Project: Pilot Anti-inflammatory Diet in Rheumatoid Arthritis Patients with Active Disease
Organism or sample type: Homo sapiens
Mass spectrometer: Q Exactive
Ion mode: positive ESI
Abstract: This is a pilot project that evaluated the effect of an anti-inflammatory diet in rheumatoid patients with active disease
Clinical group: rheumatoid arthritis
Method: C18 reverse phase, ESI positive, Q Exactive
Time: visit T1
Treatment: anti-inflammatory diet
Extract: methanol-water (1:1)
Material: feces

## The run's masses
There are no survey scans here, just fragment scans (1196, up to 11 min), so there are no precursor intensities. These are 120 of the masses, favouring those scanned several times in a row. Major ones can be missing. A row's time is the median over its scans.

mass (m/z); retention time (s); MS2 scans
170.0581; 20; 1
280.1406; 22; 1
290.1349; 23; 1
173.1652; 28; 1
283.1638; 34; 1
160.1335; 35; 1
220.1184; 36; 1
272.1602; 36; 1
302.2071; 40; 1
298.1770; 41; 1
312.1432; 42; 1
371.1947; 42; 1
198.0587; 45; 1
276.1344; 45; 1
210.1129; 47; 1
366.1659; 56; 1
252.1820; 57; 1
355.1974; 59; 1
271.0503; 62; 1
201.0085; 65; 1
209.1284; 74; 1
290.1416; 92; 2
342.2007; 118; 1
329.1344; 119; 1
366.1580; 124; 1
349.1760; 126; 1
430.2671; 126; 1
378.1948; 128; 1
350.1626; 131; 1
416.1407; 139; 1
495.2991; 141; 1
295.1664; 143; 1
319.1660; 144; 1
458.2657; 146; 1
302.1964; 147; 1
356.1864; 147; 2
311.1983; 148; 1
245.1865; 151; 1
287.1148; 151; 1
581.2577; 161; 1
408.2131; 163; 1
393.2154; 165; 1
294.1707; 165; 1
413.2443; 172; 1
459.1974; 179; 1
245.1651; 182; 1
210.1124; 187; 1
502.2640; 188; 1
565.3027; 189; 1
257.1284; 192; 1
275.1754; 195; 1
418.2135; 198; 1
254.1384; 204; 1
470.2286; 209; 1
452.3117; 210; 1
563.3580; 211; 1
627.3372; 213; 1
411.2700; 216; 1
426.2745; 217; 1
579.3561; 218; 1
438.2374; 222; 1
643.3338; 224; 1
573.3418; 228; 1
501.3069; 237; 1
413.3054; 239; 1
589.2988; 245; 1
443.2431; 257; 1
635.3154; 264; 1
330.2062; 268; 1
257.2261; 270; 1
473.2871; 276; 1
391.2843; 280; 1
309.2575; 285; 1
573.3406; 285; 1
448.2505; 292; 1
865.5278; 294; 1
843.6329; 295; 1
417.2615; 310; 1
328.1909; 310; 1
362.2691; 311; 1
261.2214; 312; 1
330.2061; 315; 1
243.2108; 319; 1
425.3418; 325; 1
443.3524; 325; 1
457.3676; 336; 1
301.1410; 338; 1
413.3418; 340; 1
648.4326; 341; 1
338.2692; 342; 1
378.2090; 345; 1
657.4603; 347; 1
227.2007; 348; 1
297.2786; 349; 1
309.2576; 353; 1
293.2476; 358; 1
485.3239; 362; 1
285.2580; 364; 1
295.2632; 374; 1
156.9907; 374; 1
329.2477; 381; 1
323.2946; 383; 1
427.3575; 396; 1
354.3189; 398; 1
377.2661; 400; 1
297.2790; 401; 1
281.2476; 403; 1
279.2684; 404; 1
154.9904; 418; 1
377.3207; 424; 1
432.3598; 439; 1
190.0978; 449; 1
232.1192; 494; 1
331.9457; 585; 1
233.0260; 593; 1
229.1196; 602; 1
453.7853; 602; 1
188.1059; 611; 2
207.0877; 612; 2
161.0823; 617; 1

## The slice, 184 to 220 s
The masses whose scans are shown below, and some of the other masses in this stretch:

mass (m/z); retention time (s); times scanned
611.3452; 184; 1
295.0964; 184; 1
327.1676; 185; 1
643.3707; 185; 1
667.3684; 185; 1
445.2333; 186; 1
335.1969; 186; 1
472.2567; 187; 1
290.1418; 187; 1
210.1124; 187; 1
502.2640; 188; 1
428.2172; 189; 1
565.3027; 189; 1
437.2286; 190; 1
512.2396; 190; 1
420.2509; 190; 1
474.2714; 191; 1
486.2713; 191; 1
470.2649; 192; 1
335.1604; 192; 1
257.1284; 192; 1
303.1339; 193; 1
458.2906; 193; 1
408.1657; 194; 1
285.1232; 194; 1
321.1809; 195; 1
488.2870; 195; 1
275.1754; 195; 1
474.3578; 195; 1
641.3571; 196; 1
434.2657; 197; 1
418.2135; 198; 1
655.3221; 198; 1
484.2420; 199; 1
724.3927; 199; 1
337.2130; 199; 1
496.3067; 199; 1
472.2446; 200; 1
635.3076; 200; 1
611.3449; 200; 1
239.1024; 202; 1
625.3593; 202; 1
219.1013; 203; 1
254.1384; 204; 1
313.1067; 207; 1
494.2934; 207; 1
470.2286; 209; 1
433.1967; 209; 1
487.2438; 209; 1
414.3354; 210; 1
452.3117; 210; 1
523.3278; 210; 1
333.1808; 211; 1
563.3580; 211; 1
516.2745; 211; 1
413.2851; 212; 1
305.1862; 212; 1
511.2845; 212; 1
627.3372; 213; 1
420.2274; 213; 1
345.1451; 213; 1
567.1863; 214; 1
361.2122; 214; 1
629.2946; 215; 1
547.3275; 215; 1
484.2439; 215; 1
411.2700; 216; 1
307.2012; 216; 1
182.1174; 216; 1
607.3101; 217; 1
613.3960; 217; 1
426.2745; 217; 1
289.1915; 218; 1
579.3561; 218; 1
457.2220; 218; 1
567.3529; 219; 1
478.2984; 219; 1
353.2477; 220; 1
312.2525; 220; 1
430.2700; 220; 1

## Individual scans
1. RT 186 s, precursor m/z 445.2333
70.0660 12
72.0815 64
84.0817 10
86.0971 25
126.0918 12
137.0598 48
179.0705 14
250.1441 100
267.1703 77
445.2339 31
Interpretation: Tentatively JBIR-94, COc1cc(CCC(=O)NCCCCNC(=O)CCc2ccc(O)c(OC)c2)ccc1O (C24H32N2O6, [M+H]+). Confidence 0.66. Likely class: Phenols.
Chance of each structure for C24H32N2O6 [M+H]+:
0.66 JBIR-94, COc1cc(CCC(=O)NCCCCNC(=O)CCc2ccc(O)c(OC)c2)ccc1O
0.34 something else
Fragment ions:
70.0660 = C4H8N+
72.0815 = C4H10N+
84.0817 = C5H10N+
86.0971 = C5H12N+
126.0918 = C7H12NO+
137.0598 = C8H9O2+
179.0705 = C10H11O3+
250.1441 = C14H20NO3+
267.1703 = C14H23N2O3+
445.2339 = precursor

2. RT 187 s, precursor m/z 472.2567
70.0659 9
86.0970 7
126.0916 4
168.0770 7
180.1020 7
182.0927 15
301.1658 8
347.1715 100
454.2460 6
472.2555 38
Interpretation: Candidate ion formulas, none certain: C24H34N5O5+, score 0.25. By mass alone: 168.0770 C7H10N3O2+, 86.0970 C5H12N+, 70.0659 C4H8N+.

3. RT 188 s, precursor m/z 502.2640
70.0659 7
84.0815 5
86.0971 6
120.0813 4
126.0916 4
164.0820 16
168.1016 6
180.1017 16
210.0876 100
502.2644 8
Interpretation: By mass alone: 86.0971 C5H12N+, 84.0815 C5H10N+, 70.0659 C4H8N+.

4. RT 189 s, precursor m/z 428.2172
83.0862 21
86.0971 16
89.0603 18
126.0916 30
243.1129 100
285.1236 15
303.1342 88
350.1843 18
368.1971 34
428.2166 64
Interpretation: Candidate ion formulas, none certain: C23H30N3O5+, score 0.24. Neutral losses: C2H4O2 to 368.1971. By mass alone: 126.0916 C7H12NO+, 89.0603 C4H9O2+, 86.0971 C5H12N+, 83.0862 C6H11+.

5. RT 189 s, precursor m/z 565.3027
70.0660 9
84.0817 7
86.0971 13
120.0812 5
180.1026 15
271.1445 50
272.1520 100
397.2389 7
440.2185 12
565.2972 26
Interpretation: Tentative composition C31H41N4O6+. Confidence 0.58.
Fragment ions:
70.0660 = C4H8N+
84.0817 = C5H10N+
86.0971 = C5H12N+
120.0812 = C8H10N+
180.1026 = C10H14NO2+
271.1445 = C16H19N2O2+
272.1520 = C16H20N2O2+•
440.2185 = C24H30N3O5+
565.2972 = precursor

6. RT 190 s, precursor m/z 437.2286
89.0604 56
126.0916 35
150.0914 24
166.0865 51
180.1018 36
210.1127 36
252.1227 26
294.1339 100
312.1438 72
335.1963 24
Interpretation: By mass alone: 126.0916 C7H12NO+, 89.0604 C4H9O2+.

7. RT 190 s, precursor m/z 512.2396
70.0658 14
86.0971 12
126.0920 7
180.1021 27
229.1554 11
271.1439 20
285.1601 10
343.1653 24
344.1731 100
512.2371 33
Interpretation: Candidate ion formulas, none certain: C27H34N3O7+, score 0.40. By mass alone: 126.0920 C7H12NO+, 86.0971 C5H12N+, 70.0658 C4H8N+.

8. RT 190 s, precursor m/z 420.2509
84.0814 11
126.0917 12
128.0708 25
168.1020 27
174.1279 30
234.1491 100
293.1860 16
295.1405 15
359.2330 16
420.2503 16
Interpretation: Tentative composition C22H34N3O5+. Confidence 0.76.
Fragment ions:
84.0814 = C5H10N+
126.0917 = C7H12NO+
128.0708 = C6H10NO2+
168.1020 = C9H14NO2+
174.1279 = C12H16N+
234.1491 = C14H20NO2+
293.1860 = C16H25N2O3+
359.2330 = C21H31N2O3+ (loss of CH3NO2)
420.2503 = precursor

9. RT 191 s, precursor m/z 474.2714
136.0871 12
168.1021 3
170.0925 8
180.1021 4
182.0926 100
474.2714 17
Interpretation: By mass alone: 170.0925 C7H12N3O2+, 136.0871 C7H10N3+.

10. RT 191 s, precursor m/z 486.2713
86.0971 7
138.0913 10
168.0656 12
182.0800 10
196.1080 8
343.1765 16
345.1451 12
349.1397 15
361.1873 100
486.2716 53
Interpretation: By mass alone: 86.0971 C5H12N+.

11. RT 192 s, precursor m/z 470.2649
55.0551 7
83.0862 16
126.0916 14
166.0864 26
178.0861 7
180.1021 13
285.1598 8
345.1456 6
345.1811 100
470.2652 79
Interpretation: Tentative composition C26H36N3O5+. Possibly formed in the source. Confidence 0.79.
Fragment ions:
55.0551 = C4H7+
83.0862 = C6H11+
126.0916 = C7H12NO+
166.0864 = C9H12NO2+
178.0861 = C10H12NO2+
180.1021 = C10H14NO2+
285.1598 = C17H21N2O2+
345.1456 = C18H21N2O5+
345.1811 = C19H25N2O4+
470.2652 = precursor

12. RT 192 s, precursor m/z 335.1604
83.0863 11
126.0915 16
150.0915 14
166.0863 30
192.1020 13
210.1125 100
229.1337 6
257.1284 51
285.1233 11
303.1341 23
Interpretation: Ion C17H23N2O5+, likely [M+H]+ of C17H22N2O5; structure open. This scan alone may not settle the call. Confidence 0.75.
Fragment ions:
83.0863 = C6H11+
126.0915 = C7H12NO+
150.0915 = C9H12NO+
166.0863 = C9H12NO2+
192.1020 = C11H14NO2+
210.1125 = C11H16NO3+
229.1337 = C14H17N2O+
257.1284 = C15H17N2O2+ (loss of C2H6O3)
285.1233 = C16H17N2O3+
303.1341 = C16H19N2O4+ (loss of CH4O)

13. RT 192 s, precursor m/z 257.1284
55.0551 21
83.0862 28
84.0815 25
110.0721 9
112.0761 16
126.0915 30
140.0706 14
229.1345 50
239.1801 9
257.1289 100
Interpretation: Tentative composition C15H17N2O2+. Confidence 0.75.
Fragment ions:
55.0551 = C4H7+
83.0862 = C6H11+
84.0815 = C5H10N+
112.0761 = C6H10NO+
126.0915 = C7H12NO+
140.0706 = C7H10NO2+
229.1345 = C14H17N2O+ (loss of CO)
257.1289 = precursor

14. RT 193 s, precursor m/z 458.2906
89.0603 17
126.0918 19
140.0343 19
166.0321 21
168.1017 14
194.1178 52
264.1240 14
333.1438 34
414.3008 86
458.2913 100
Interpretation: Tentative composition C27H40NO5+. Confidence 0.76.
Fragment ions:
126.0918 = C7H12NO+
140.0343 = C6H6NO3+
168.1017 = C9H14NO2+
194.1178 = C11H16NO2+
264.1240 = C14H18NO4+
414.3008 = C26H40NO3+ (loss of CO2)
458.2913 = precursor

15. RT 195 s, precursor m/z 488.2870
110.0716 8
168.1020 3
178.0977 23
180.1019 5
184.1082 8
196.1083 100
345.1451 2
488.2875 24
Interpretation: Candidate ion formulas, none certain: C25H38N5O5+, score 0.17. By mass alone: 110.0716 C5H8N3+.

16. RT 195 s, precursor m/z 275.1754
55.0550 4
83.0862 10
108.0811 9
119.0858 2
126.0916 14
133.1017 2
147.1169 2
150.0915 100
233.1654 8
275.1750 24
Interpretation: Ion C16H23N2O2+, likely [M+H]+ of C16H22N2O2; structure open. Confidence 0.72.
Fragment ions:
83.0862 = C6H11+
108.0811 = C7H10N+
126.0916 = C7H12NO+
150.0915 = C9H12NO+
233.1654 = C14H21N2O+ (loss of C2H2O)
275.1750 = precursor

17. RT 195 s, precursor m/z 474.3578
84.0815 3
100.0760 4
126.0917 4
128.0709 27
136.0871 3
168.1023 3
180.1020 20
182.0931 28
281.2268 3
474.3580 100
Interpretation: By mass alone: 136.0871 C7H10N3+, 128.0709 C6H10NO2+, 126.0917 C7H12NO+, 100.0760 C5H10NO+, 84.0815 C5H10N+.

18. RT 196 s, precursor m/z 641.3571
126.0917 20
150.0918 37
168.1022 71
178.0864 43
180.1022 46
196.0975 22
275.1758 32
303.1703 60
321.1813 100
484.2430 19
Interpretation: The ion at 321.1813 would be the monomer if this is a proton-bound dimer. By mass alone: 150.0918 C9H12NO+, 126.0917 C7H12NO+.

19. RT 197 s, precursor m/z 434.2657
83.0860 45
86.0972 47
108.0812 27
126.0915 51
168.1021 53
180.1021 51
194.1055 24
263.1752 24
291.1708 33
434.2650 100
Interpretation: Ion formula C23H36N3O5+; adduct and structure open. This scan alone may not settle the call. Confidence 0.95.
Fragment ions:
83.0860 = C6H11+
86.0972 = C5H12N+
108.0812 = C7H10N+
126.0915 = C7H12NO+
168.1021 = C9H14NO2+
180.1021 = C10H14NO2+
194.1055 = C10H14N2O2+•
263.1752 = C15H23N2O2+
291.1708 = C16H23N2O3+
434.2650 = precursor

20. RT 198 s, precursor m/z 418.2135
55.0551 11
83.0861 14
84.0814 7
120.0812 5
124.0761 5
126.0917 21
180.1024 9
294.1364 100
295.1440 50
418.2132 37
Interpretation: Candidate ion formulas, none certain: C25H28N3O3+, score 0.17. By mass alone: 126.0917 C7H12NO+, 120.0812 C8H10N+, 84.0814 C5H10N+, 83.0861 C6H11+, 55.0551 C4H7+.

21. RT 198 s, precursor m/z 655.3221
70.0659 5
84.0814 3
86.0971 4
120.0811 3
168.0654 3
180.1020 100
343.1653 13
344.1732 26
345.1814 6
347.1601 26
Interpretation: Candidate ion formulas, none certain: C35H47N2O10+, score 0.11. By mass alone: 70.0659 C4H8N+.

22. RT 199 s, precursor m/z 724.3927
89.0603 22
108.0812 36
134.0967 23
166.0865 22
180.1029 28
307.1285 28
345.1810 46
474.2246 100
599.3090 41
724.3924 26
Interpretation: Tentative composition C38H54N5O9+. Confidence 0.50.
Fragment ions:
108.0812 = C7H10N+
134.0967 = C9H12N+
166.0865 = C9H12NO2+
180.1029 = C10H14NO2+
307.1285 = C13H17N5O4+•
345.1810 = C19H25N2O4+
474.2246 = C24H32N3O7+
599.3090 = C31H43N4O8+
724.3924 = precursor

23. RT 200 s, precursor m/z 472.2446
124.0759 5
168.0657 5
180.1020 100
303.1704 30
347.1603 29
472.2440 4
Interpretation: Tentative composition C25H34N3O6+. This scan alone may not settle the call. Confidence 0.82.
Fragment ions:
124.0759 = C7H10NO+
168.0657 = C8H10NO3+
180.1020 = C10H14NO2+
303.1704 = C17H23N2O3+
347.1603 = C18H23N2O5+
472.2440 = precursor

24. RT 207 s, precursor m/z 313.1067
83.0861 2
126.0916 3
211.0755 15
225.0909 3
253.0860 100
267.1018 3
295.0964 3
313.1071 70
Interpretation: Tentative composition C18H17O5+. Confidence 0.63.
Chance of each structure for C18H16O5 [M+H]+:
0.26 Combretastatin D-1, O=C1CCc2ccc(O)c(c2)Oc2ccc(cc2)C2OC2CO1
0.04 O=C1CCc2ccc(O)c(c2)Oc2cccc(c2)C2OC2CO1
0.70 something else
Fragment ions:
211.0755 = C14H11O2+
253.0860 = C16H13O3+ (loss of C2H4O2)
313.1071 = precursor

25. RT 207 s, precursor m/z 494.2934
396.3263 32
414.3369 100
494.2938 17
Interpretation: Ion C27H44NO5S+, likely [M+H]+ of C27H43NO5S; structure open. Confidence 0.76.
Chance of each structure for C27H43NO5S [M+H]+:
0.10 CC1CCC2C(C)C3CCC4C(CC5C4CC(=O)C4CC(OS(=O)(=O)O)CCC45C)C3CN2C1 (in silico)
0.03 CC1CCC2C(C)C3CCC4C(CC5C4CC(OS(=O)(=O)O)C4CC(=O)CCC45C)C3CN2C1 (in silico)
0.87 something else
Fragment ions:
396.3263 = C27H42NO+ (loss of H2O4S)
414.3369 = C27H44NO2+ (loss of SO3)
494.2938 = precursor

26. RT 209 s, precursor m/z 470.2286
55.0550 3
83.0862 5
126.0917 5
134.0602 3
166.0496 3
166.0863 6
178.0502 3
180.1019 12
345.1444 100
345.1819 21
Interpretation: By mass alone: 126.0917 C7H12NO+, 83.0862 C6H11+.

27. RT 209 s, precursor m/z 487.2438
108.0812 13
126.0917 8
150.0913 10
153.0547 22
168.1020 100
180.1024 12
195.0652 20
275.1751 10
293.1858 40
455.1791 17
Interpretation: Candidate ion formulas, none certain: C26H35N2O7+, score 0.41. By mass alone: 126.0917 C7H12NO+, 108.0812 C7H10N+.

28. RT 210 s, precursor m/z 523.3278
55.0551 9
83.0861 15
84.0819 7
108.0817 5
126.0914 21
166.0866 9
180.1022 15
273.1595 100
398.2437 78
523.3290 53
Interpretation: Candidate ion formulas, none certain: C30H43N4O4+, score 0.13. By mass alone: 108.0817 C7H10N+, 83.0861 C6H11+.

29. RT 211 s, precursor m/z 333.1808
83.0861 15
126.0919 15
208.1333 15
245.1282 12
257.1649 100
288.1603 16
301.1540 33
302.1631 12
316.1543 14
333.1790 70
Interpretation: Neutral losses: NH3 to 316.1543, CH3NO to 288.1603. By mass alone: 126.0919 C7H12NO+, 83.0861 C6H11+.

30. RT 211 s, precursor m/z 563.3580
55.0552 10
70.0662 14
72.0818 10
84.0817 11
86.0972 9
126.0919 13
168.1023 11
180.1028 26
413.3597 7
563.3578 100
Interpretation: By mass alone: 126.0919 C7H12NO+, 86.0972 C5H12N+.

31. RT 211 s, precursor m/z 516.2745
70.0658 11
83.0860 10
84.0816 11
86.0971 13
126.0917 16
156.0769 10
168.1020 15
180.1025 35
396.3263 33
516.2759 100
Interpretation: Comes out with scan 25, and the two masses fit one molecule, C27H43NO5S, as [M+H]+ there and [M+Na]+ here. That would make the ion C27H43NNaO5S+.
Fragment ions:
70.0658 = C4H8N+
83.0860 = C6H11+
84.0816 = C5H10N+
86.0971 = C5H12N+
126.0917 = C7H12NO+
168.1020 = C9H14NO2+
180.1025 = C10H14NO2+
396.3263 = C25H43NNaO+
516.2759 = precursor

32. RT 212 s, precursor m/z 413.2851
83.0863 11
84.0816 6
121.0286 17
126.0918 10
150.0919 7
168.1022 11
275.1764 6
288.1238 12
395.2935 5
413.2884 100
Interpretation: By mass alone: 150.0919 C9H12NO+, 126.0918 C7H12NO+, 84.0816 C5H10N+, 83.0863 C6H11+.

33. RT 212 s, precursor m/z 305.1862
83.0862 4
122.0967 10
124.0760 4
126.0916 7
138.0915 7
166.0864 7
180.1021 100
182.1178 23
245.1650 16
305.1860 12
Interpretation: Ion formula C17H25N2O3+; adduct and structure open. This scan alone may not settle the call. Confidence 0.96.
Fragment ions:
122.0967 = C8H12N+
124.0760 = C7H10NO+
126.0916 = C7H12NO+
138.0915 = C8H12NO+
166.0864 = C9H12NO2+
180.1021 = C10H14NO2+
182.1178 = C10H16NO2+
245.1650 = C15H21N2O+ (loss of C2H4O2)
305.1860 = precursor

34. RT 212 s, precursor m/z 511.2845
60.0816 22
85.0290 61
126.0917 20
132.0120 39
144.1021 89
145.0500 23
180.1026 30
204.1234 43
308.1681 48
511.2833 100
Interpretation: Candidate ion formulas, none certain: C26H43N2O6S+, score 0.45. By mass alone: 145.0500 C6H9O4+, 144.1021 C7H14NO2+, 126.0917 C7H12NO+, 85.0290 C4H5O2+, 60.0816 C3H10N+.

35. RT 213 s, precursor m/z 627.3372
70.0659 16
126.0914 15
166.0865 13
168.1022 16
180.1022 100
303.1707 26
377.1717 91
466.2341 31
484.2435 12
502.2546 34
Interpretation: Ion C33H47N4O8+, likely [M+H]+ of C33H46N4O8; structure open. Confidence 0.88. Likely class: Tetrapyrroles and derivatives.
Fragment ions:
70.0659 = C4H8N+
126.0914 = C7H12NO+
166.0865 = C9H12NO2+
168.1022 = C9H14NO2+
180.1022 = C10H14NO2+
303.1707 = C17H23N2O3+
377.1717 = C19H25N2O6+
466.2341 = C26H32N3O5+
502.2546 = C26H36N3O7+

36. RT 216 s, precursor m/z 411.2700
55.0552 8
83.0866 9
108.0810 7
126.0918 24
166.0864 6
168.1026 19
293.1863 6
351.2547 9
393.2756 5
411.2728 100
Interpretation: By mass alone: 126.0918 C7H12NO+, 108.0810 C7H10N+.

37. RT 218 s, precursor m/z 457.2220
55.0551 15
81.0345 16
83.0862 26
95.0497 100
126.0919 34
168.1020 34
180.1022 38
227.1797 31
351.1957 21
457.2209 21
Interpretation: By mass alone: 126.0919 C7H12NO+, 95.0497 C6H7O+, 83.0862 C6H11+.

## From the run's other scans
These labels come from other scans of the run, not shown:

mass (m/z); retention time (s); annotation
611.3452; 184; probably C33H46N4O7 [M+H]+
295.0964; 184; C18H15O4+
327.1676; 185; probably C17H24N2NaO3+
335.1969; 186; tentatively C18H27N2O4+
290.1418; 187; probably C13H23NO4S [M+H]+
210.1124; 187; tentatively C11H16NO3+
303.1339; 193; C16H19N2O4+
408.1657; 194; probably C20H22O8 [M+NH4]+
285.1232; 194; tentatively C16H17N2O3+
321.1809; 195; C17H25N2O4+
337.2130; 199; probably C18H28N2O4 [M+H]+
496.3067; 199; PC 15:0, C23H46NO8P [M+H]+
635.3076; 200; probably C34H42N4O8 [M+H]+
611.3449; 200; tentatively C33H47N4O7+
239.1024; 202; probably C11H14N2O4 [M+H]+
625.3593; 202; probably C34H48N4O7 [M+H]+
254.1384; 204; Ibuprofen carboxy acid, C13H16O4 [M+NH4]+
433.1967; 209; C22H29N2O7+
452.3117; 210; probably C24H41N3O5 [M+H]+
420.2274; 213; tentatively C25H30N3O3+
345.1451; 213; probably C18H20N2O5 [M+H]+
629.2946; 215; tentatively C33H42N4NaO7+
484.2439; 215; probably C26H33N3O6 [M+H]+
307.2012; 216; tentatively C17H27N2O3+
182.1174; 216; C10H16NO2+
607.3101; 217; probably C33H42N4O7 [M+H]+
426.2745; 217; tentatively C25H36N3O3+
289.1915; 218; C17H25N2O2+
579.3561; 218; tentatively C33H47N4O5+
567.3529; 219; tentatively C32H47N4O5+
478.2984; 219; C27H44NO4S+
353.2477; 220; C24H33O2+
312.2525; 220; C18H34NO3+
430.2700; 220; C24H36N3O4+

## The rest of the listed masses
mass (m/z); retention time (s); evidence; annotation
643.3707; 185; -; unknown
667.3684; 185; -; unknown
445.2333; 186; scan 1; tentatively JBIR-94, C24H32N2O6 [M+H]+
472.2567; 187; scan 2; unknown
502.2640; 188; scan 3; unknown
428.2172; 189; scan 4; unknown
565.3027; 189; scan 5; tentatively C31H41N4O6+
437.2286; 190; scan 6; unknown
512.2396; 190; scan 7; unknown
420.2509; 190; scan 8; tentatively C22H34N3O5+
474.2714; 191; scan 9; unknown
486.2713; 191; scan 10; unknown
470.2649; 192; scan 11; tentatively C26H36N3O5+
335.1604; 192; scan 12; probably C17H22N2O5 [M+H]+
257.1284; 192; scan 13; tentatively C15H17N2O2+
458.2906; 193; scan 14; tentatively C27H40NO5+
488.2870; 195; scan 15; unknown
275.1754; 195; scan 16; probably C16H22N2O2 [M+H]+
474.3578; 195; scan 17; unknown
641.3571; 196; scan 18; unknown
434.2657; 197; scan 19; probably C23H36N3O5+
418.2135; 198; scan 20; unknown
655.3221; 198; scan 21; unknown
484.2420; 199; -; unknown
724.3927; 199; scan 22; tentatively C38H54N5O9+
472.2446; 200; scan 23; tentatively C25H34N3O6+
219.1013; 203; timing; probably [M+H-H2O]+ of the molecule that gives 254.1384 (Ibuprofen carboxy acid)
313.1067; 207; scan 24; tentatively C18H17O5+
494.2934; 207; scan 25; probably C27H43NO5S [M+H]+
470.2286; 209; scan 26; unknown
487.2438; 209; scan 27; unknown
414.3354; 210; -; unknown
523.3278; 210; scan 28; unknown
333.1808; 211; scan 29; unknown
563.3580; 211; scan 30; unknown
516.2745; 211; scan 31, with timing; probably [M+Na]+ of the molecule that gives 494.2934 (C27H43NO5S)
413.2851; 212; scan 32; unknown
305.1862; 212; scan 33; probably C17H25N2O3+
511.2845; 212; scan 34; unknown
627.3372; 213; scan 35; probably C33H46N4O8 [M+H]+
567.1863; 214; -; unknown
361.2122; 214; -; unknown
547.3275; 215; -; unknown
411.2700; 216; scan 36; unknown
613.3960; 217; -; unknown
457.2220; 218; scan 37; unknown

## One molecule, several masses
- At 204 s, 2 masses probably come from one molecule, Ibuprofen carboxy acid (C13H16O4): 254.1384 [M+NH4]+ and 219.1013 [M+H-H2O]+.
- At 207 s, 2 masses probably come from one molecule, C27H43NO5S: 494.2934 [M+H]+ and 516.2745 [M+Na]+.